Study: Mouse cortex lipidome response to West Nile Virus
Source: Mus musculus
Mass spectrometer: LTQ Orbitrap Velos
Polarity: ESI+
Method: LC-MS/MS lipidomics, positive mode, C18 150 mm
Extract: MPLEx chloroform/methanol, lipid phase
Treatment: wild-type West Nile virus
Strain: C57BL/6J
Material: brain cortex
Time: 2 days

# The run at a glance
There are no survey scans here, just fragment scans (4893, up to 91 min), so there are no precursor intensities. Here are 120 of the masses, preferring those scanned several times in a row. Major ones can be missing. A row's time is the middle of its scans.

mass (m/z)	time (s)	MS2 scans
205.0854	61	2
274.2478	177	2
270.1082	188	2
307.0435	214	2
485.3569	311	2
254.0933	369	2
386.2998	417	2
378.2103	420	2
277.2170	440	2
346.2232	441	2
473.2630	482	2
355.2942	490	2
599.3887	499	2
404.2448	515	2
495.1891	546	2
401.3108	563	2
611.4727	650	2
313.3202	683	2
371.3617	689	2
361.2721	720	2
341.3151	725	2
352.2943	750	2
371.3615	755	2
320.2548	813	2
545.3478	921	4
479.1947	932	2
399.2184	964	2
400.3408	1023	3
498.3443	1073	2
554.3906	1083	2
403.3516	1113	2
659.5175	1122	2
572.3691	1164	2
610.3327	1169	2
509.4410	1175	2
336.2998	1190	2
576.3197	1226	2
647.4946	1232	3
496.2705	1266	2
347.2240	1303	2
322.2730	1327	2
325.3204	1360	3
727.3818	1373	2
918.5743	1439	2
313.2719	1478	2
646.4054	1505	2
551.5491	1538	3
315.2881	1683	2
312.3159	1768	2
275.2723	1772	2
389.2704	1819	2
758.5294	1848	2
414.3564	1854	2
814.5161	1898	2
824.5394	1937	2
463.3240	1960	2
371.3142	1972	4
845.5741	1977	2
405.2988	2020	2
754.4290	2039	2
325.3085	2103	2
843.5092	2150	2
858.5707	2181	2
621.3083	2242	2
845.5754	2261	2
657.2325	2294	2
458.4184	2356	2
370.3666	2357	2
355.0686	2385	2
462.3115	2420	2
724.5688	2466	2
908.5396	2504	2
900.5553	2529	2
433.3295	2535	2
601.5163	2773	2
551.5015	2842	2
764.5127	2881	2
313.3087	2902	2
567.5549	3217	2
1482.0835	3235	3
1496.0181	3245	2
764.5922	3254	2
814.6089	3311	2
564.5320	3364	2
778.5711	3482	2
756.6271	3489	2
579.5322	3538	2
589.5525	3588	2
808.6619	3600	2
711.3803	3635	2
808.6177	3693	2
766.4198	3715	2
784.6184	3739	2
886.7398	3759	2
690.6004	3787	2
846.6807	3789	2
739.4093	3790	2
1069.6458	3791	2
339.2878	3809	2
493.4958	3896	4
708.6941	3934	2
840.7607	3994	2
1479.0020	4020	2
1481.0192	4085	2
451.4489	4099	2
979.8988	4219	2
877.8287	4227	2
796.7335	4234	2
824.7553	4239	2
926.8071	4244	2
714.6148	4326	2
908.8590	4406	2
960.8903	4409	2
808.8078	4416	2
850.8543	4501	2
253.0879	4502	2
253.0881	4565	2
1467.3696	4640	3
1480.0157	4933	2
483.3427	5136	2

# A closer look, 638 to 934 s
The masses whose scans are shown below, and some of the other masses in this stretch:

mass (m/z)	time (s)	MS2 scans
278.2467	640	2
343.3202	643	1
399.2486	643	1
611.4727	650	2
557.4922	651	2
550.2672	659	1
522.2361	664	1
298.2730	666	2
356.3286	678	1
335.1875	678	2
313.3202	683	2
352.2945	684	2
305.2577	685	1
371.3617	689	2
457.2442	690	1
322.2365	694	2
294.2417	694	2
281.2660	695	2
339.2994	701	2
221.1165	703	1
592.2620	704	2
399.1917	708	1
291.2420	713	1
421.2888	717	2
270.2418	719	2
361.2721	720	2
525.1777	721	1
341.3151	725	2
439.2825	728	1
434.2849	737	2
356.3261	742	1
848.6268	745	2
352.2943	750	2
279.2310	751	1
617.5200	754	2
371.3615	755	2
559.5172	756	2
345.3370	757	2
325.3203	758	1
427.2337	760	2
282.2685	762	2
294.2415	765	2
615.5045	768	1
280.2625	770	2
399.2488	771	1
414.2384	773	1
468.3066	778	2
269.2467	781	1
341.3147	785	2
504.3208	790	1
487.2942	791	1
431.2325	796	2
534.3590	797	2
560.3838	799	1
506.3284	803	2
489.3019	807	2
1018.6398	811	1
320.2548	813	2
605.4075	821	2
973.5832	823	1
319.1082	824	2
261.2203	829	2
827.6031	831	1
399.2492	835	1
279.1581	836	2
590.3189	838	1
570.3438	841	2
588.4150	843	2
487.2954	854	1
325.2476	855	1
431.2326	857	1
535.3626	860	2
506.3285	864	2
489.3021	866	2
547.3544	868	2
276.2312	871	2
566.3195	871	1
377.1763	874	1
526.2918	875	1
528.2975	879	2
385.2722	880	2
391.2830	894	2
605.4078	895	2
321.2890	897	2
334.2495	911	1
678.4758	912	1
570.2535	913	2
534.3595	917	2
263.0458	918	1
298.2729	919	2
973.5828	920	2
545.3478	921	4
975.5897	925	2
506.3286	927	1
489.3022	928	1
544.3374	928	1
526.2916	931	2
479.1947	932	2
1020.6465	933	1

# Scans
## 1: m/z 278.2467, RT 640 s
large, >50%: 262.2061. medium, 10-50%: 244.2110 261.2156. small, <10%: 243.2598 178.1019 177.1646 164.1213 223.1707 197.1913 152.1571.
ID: Composition C18H32NO+; not identified further. This scan alone may not settle the call. Much of the strong signal is not assigned to this ion.

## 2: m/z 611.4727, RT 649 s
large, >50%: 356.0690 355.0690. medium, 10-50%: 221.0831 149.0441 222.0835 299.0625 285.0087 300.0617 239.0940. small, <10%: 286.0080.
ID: Reads as siloxane background ion.

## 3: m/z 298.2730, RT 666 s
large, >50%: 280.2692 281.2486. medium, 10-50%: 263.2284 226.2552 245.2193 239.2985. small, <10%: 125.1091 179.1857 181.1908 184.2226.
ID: Composition C18H36NO2+; not identified further. Much of the strong signal is not assigned to this ion.

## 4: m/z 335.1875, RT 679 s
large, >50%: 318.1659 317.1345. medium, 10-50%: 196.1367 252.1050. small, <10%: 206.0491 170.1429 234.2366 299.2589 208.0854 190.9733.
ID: Composition C19H28ClN2O+; not identified further. This scan alone may not settle the call. Much of the strong signal is not assigned to this ion.

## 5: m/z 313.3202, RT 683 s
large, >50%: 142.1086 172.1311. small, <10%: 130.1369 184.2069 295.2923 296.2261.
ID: Composition C19H41N2O+; not identified further. This scan alone may not settle the call.

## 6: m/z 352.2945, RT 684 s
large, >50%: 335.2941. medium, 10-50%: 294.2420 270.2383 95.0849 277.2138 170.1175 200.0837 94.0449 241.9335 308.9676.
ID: Ion formula probably C20H38N3O2+. This scan alone may not settle the call.
Annotated peaks: m/z 95.0849 C7H11+; m/z 170.1175 C9H16NO2+; m/z 277.2138 C16H27N3O+•; m/z 294.2420 C18H32NO2+ loss of C2H6N2; m/z 335.2941 C20H37N3O+•

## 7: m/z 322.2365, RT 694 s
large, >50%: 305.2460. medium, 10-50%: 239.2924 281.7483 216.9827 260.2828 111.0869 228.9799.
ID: Ion formula probably C19H32NO3+.

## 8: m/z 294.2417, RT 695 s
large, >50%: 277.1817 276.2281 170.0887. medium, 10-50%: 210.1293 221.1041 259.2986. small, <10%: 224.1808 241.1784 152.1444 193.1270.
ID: Ion formula probably C18H32NO2+. Much of the strong signal is not assigned to this ion.

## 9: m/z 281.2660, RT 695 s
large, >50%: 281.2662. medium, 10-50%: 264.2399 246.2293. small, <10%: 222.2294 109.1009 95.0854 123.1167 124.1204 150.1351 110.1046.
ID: Composition C18H34NO+; not identified further. The selected precursor is its M+1 isotope peak.

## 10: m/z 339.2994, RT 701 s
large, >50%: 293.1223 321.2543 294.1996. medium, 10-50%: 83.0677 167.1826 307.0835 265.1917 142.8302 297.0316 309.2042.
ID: Composition C20H39N2O2+; not identified further. This scan alone may not settle the call. Much of the strong signal is not assigned to this ion.

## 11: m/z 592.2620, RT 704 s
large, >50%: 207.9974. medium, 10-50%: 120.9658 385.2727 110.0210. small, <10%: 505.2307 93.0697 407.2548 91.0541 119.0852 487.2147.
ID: Likely the lipid LPS 22:6 (C28H44NO9P, [M+Na]+).
Annotated peaks: m/z 91.0541 C7H7+; m/z 93.0697 C7H9+; m/z 110.0210 C3H5NNaO2+; m/z 119.0852 C9H11+; m/z 207.9974 C3H8NNaO6P+; m/z 385.2727 C25H37O3+; m/z 505.2307 C25H39NaO7P+ loss of C3H5NO2

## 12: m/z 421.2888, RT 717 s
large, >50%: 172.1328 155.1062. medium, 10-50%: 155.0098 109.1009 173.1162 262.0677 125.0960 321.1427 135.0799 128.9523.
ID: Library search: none. Formula: undetermined. By mass alone: 125.0960 C8H13O+, 109.1009 C8H13+.

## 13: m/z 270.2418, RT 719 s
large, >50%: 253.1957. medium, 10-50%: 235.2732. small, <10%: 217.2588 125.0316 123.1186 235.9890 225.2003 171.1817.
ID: Composition C16H32NO2+; not identified further. Much of the strong signal is not assigned to this ion.

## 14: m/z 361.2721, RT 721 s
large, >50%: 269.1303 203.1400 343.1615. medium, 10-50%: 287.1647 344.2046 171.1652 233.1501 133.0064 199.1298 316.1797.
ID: Ion formula probably C23H37O3+. Much of the strong signal is not assigned to this ion.

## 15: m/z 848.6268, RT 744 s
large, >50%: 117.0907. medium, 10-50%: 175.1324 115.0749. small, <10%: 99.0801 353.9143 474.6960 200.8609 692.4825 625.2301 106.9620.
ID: Likely CC(O)COC(C)COC(C)COC(C)COC(C)COC(C)COC(C)COC(C)COC(C)COC(C)COC(C)COC(C)COC(C)COC(C)CO (C42H86O15, [M+NH4]+). Class: Organooxygen compounds.
Chance of each structure for C42H86O15 [M+NH4]+: 75% CC(O)COC(C)COC(C)COC(C)COC(C)COC(C)COC(C)COC(C)COC(C)COC(C)COC(C)COC(C)COC(C)COC(C)CO; 25% none of these
Annotated peaks: m/z 99.0801 C6H11O+; m/z 115.0749 C6H11O2+; m/z 117.0907 C6H13O2+; m/z 175.1324 C9H19O3+

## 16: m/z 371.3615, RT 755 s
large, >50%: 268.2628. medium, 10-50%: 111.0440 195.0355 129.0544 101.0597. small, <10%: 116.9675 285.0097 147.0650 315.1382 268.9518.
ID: Ion formula probably C22H47N2O2+.
Chance of each structure for C22H47N2O2 [M]+: 13% CCCCCCCCCCCCCC(=O)NCCC[N+](C)(C)CCCO (in silico); 3% CCCCCCCCCCCCCC(=O)NCCC[N+](C)(C)CC(C)O (in silico); 84% none of these
Annotated peaks: m/z 101.0597 C5H9O2+; m/z 111.0440 C6H7O2+; m/z 268.2628 C17H34NO+

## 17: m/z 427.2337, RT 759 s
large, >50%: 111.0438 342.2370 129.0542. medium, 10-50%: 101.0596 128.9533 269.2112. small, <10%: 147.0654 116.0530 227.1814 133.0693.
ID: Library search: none. Formula: undetermined. By mass alone: 111.0438 C6H7O2+, 101.0596 C5H9O2+.

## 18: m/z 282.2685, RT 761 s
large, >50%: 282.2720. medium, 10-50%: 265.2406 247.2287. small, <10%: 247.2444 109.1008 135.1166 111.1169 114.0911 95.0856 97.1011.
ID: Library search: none. Formula: undetermined.

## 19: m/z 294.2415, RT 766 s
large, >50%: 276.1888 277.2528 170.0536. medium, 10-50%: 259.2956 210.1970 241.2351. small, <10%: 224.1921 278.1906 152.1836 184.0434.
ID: Ion formula probably C18H32NO2+. Much of the strong signal is not assigned to this ion.

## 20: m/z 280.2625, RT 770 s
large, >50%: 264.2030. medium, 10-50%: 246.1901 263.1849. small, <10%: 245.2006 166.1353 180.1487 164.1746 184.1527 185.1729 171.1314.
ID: Composition C18H34NO+; not identified further. This scan alone may not settle the call. Much of the strong signal is not assigned to this ion.

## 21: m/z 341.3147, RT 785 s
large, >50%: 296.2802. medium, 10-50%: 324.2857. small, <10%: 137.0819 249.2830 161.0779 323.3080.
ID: Ion formula probably C20H41N2O2+.

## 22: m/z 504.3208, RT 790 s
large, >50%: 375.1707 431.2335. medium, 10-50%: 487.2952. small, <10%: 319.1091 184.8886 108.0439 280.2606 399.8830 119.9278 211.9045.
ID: Ion formula probably C29H47NO4P+.
Annotated peaks: m/z 319.1091 C17H20O4P+; m/z 375.1707 C21H28O4P+; m/z 431.2335 C25H36O4P+ loss of C4H11N; m/z 487.2952 C29H44O4P+ loss of NH3

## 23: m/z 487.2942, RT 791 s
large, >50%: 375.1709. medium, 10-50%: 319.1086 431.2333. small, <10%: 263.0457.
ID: Tentatively CC(C)(C)c1cc2c(c(C(C)(C)C)c1)OP(=O)(O)Oc1c(cc(C(C)(C)C)cc1C(C)(C)C)C2 (C29H43O4P, [M+H]+). Class: Organic phosphoric acids and derivatives.
Chance of each structure for C29H43O4P [M+H]+: 54% CC(C)(C)c1cc2c(c(C(C)(C)C)c1)OP(=O)(O)Oc1c(cc(C(C)(C)C)cc1C(C)(C)C)C2; 4% CC(C)(C)c1ccc2c(C(C)(C)C)c1Cc1c(C(C)(C)C)ccc(c1C(C)(C)C)OP(=O)(O)O2; 4% COP1(=O)Oc2c(cc(C(C)(C)C)cc2C(C)(C)C)-c2cc(C(C)(C)C)cc(C(C)(C)C)c2O1; 4% CC(C)(C)c1cc2c(c(C(C)(C)C)c1)Cc1c(cc(C(C)(C)C)cc1C(C)(C)C)OP(=O)(O)O2; 34% none of these
Annotated peaks: m/z 319.1086 C17H20O4P+; m/z 375.1709 C21H28O4P+; m/z 431.2333 C25H36O4P+ loss of C4H8

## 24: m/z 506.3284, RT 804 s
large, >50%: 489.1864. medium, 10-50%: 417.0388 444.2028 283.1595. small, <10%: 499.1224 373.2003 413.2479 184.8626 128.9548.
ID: Ion formula probably C29H47NO4P+. The selected precursor is its M+2 isotope peak.

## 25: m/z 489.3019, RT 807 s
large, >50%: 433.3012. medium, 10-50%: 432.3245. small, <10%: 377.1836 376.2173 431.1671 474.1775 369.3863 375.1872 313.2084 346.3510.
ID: Ion formula probably C29H44O4P+. The selected precursor is its M+2 isotope peak.

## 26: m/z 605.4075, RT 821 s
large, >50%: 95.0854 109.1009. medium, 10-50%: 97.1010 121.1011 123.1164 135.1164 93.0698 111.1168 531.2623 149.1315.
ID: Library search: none. Formula: undetermined. By mass alone: 149.1315 C11H17+, 135.1164 C10H15+, 123.1164 C9H15+, 121.1011 C9H13+, 111.1168 C8H15+, 109.1009 C8H13+, 97.1010 C7H13+, 95.0854 C7H11+, 93.0698 C7H9+.

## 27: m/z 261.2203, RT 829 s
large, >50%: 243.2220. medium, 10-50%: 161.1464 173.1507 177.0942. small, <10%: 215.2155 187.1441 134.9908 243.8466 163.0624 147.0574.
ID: Composition C18H29O+; not identified further. This scan alone may not settle the call. Much of the strong signal is not assigned to this ion.

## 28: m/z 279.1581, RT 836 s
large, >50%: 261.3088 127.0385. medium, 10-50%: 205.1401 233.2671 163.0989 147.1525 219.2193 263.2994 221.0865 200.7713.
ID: Composition C16H23O4+; not identified further. This scan alone may not settle the call. Much of the strong signal is not assigned to this ion.

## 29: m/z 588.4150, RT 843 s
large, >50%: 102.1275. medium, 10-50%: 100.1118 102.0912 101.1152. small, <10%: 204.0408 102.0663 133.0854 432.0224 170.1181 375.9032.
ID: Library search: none. Formula: undetermined. By mass alone: 102.1275 C6H16N+, 102.0912 C5H12NO+, 100.1118 C6H14N+.

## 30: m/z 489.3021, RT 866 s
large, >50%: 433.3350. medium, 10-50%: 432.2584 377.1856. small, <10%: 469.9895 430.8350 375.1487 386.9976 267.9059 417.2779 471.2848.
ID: Ion formula probably C29H44O4P+. The selected precursor is its M+2 isotope peak.

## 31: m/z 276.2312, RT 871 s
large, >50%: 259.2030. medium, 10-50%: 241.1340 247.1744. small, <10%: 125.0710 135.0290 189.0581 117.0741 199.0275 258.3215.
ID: Composition C18H30NO+; not identified further. This scan alone may not settle the call.

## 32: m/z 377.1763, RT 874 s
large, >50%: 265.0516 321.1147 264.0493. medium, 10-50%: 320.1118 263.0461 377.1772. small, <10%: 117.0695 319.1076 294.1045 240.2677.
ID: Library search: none. Formula: undetermined. Neutral losses: C4H8 to 321.1147. By mass alone: 117.0695 C9H9+.

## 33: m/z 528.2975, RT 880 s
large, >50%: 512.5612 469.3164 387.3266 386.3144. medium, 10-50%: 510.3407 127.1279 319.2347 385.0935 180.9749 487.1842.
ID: Composition C27H45NO7P+; not identified further. The selected precursor is its M+2 isotope peak.

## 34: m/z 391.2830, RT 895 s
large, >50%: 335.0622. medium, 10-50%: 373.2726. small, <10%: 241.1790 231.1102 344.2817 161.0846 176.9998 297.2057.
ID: Ion formula probably C24H39O4+. Much of the strong signal is not assigned to this ion.

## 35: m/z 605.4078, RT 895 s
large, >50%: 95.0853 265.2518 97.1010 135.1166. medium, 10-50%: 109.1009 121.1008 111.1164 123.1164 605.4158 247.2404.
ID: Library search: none. Ranked ion formulas (unconfirmed): C32H61O8S+ 0.12. By mass alone: 135.1166 C10H15+, 123.1164 C9H15+, 121.1008 C9H13+, 111.1164 C8H15+, 109.1009 C8H13+, 97.1010 C7H13+, 95.0853 C7H11+.

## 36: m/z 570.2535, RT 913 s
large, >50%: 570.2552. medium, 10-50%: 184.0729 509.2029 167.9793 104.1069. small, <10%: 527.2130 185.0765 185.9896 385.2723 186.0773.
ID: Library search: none. Formula: undetermined. By mass alone: 104.1069 C5H14NO+.

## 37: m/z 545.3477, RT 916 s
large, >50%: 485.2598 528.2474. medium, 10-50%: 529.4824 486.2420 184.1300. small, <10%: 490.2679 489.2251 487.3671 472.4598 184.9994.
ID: Ion formula probably C31H50N2O4P+. Another ion of the same compound would help confirm this. Much of the strong signal is not assigned to this ion.

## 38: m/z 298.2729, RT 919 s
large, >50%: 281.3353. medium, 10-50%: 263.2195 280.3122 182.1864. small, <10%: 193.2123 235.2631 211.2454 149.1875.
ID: Composition C18H36NO2+; not identified further. Much of the strong signal is not assigned to this ion.

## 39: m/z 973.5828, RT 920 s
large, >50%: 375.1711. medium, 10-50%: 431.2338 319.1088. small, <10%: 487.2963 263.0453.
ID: Ion formula probably C58H87O8P2+.
Annotated peaks: m/z 319.1088 C17H20O4P+; m/z 375.1711 C21H28O4P+; m/z 431.2338 C25H36O4P+

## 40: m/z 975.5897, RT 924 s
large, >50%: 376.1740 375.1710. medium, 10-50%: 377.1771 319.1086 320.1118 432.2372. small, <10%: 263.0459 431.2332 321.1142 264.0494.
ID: Ion formula probably C58H87O8P2+. The selected precursor is its M+2 isotope peak.

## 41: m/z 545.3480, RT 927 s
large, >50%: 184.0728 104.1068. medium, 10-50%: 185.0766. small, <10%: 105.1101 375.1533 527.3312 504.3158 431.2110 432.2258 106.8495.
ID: Ion formula probably C31H50N2O4P+. Another ion of the same compound would help confirm this.
Annotated peaks: m/z 104.1068 C5H14NO+; m/z 184.0728 C5H15NO4P+

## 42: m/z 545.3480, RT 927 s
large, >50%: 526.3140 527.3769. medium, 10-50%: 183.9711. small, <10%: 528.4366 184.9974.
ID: Ion formula probably C31H50N2O4P+. Another ion of the same compound would help confirm this. Much of the strong signal is not assigned to this ion.

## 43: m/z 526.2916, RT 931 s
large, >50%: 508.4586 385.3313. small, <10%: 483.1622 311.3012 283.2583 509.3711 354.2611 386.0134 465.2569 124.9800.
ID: Composition C27H45NO7P+; not identified further. This scan alone may not settle the call.

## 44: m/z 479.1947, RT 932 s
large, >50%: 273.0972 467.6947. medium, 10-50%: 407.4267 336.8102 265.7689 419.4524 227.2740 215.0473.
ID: Ion formula probably C21H37O8P2+. This scan alone may not settle the call.

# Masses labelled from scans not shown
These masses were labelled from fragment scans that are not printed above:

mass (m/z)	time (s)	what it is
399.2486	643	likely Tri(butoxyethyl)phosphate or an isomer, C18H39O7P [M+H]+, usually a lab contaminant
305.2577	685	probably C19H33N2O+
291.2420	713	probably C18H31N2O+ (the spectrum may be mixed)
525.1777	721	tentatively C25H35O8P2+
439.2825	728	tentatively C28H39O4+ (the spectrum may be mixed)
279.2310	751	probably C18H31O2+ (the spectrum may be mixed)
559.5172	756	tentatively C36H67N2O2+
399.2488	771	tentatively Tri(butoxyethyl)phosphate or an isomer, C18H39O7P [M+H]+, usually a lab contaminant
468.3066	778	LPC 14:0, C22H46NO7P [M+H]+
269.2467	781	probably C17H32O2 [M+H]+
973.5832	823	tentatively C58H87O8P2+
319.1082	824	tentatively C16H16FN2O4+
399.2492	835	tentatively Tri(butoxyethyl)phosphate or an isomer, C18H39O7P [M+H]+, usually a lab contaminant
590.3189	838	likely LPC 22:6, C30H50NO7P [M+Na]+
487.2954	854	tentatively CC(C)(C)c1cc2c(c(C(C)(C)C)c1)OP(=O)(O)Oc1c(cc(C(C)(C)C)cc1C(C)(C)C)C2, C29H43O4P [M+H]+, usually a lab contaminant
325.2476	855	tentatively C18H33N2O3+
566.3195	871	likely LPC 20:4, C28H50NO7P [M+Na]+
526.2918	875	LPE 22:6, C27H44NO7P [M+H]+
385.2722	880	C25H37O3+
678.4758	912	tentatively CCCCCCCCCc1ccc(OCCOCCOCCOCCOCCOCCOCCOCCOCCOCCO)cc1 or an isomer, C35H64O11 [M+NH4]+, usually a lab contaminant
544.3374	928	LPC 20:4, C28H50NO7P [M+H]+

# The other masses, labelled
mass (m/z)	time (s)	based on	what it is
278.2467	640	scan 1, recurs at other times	probably C18H32NO+ (the spectrum may be mixed) (perhaps background, or a peak's tail)
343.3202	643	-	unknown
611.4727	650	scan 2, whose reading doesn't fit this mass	unknown
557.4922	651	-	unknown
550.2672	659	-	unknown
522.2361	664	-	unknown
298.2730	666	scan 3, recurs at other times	probably C18H36NO2+ (the spectrum may be mixed) (perhaps background, or a peak's tail)
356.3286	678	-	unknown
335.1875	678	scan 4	probably C19H28ClN2O+ (the spectrum may be mixed)
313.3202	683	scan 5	probably C19H41N2O+
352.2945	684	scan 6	tentatively C20H38N3O2+
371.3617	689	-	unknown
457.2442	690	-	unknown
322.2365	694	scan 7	tentatively C19H32NO3+
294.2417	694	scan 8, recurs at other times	tentatively C18H32NO2+ (the spectrum may be mixed) (perhaps background, or a peak's tail)
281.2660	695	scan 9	perhaps an isotope peak of C18H34NO+
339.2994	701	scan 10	probably C20H39N2O2+ (the spectrum may be mixed)
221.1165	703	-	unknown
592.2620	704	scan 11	likely LPS 22:6, C28H44NO9P [M+Na]+
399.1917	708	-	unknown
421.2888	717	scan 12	unknown
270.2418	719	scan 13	probably C16H32NO2+ (the spectrum may be mixed)
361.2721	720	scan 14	tentatively C23H37O3+ (the spectrum may be mixed)
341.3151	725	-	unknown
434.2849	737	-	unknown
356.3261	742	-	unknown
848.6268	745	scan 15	likely CC(O)COC(C)COC(C)COC(C)COC(C)COC(C)COC(C)COC(C)COC(C)COC(C)COC(C)COC(C)COC(C)COC(C)CO, C42H86O15 [M+NH4]+, usually a lab contaminant
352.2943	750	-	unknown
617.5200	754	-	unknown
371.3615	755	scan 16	tentatively C22H47N2O2+
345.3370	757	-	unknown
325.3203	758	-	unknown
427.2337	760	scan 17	unknown
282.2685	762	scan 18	unknown
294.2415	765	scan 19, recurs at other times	tentatively C18H32NO2+ (the spectrum may be mixed) (perhaps background, or a peak's tail)
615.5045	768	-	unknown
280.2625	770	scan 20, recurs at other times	probably C18H34NO+ (the spectrum may be mixed) (perhaps background, or a peak's tail)
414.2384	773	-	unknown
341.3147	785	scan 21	tentatively C20H41N2O2+
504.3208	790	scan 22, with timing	probably [M+NH4]+ of the molecule that gives 487.2942 (C29H43O4P), usually a lab contaminant
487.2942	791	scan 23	tentatively CC(C)(C)c1cc2c(c(C(C)(C)C)c1)OP(=O)(O)Oc1c(cc(C(C)(C)C)cc1C(C)(C)C)C2, C29H43O4P [M+H]+, usually a lab contaminant
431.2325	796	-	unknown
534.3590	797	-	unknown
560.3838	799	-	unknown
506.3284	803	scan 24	perhaps an isotope peak of C29H47NO4P+
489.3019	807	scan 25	perhaps an isotope peak of C29H44O4P+
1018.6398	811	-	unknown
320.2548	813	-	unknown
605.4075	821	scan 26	unknown
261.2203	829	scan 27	probably C18H29O+ (the spectrum may be mixed)
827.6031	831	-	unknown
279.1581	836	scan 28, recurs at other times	probably C16H23O4+ (the spectrum may be mixed) (perhaps background, or a peak's tail)
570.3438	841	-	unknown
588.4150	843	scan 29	unknown
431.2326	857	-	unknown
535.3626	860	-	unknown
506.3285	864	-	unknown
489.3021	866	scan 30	perhaps an isotope peak of C29H44O4P+
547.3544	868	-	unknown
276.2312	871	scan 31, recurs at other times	probably C18H30NO+ (perhaps background, or a peak's tail)
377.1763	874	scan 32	unknown
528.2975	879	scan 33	perhaps an isotope peak of C27H45NO7P+
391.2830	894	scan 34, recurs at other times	tentatively C24H39O4+ (the spectrum may be mixed) (perhaps background, or a peak's tail)
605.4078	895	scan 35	unknown
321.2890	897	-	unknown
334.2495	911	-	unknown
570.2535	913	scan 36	unknown
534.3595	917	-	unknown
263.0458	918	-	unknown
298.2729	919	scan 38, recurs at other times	probably C18H36NO2+ (the spectrum may be mixed) (perhaps background, or a peak's tail)
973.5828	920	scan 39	tentatively C58H87O8P2+
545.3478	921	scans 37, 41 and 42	tentatively C31H50N2O4P+ (the spectrum may be mixed)
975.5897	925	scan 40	perhaps an isotope peak of C58H87O8P2+
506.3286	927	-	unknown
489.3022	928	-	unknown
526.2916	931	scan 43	probably C27H45NO7P+
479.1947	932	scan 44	tentatively C21H37O8P2+
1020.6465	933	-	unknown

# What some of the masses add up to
- At 791 s, 2 masses probably come from one molecule, tentatively CC(C)(C)c1cc2c(c(C(C)(C)C)c1)OP(=O)(O)Oc1c(cc(C(C)(C)C)cc1C(C)(C)C)C2 (C29H43O4P), usually a lab contaminant: 487.2942 [M+H]+ and 504.3208 [M+NH4]+.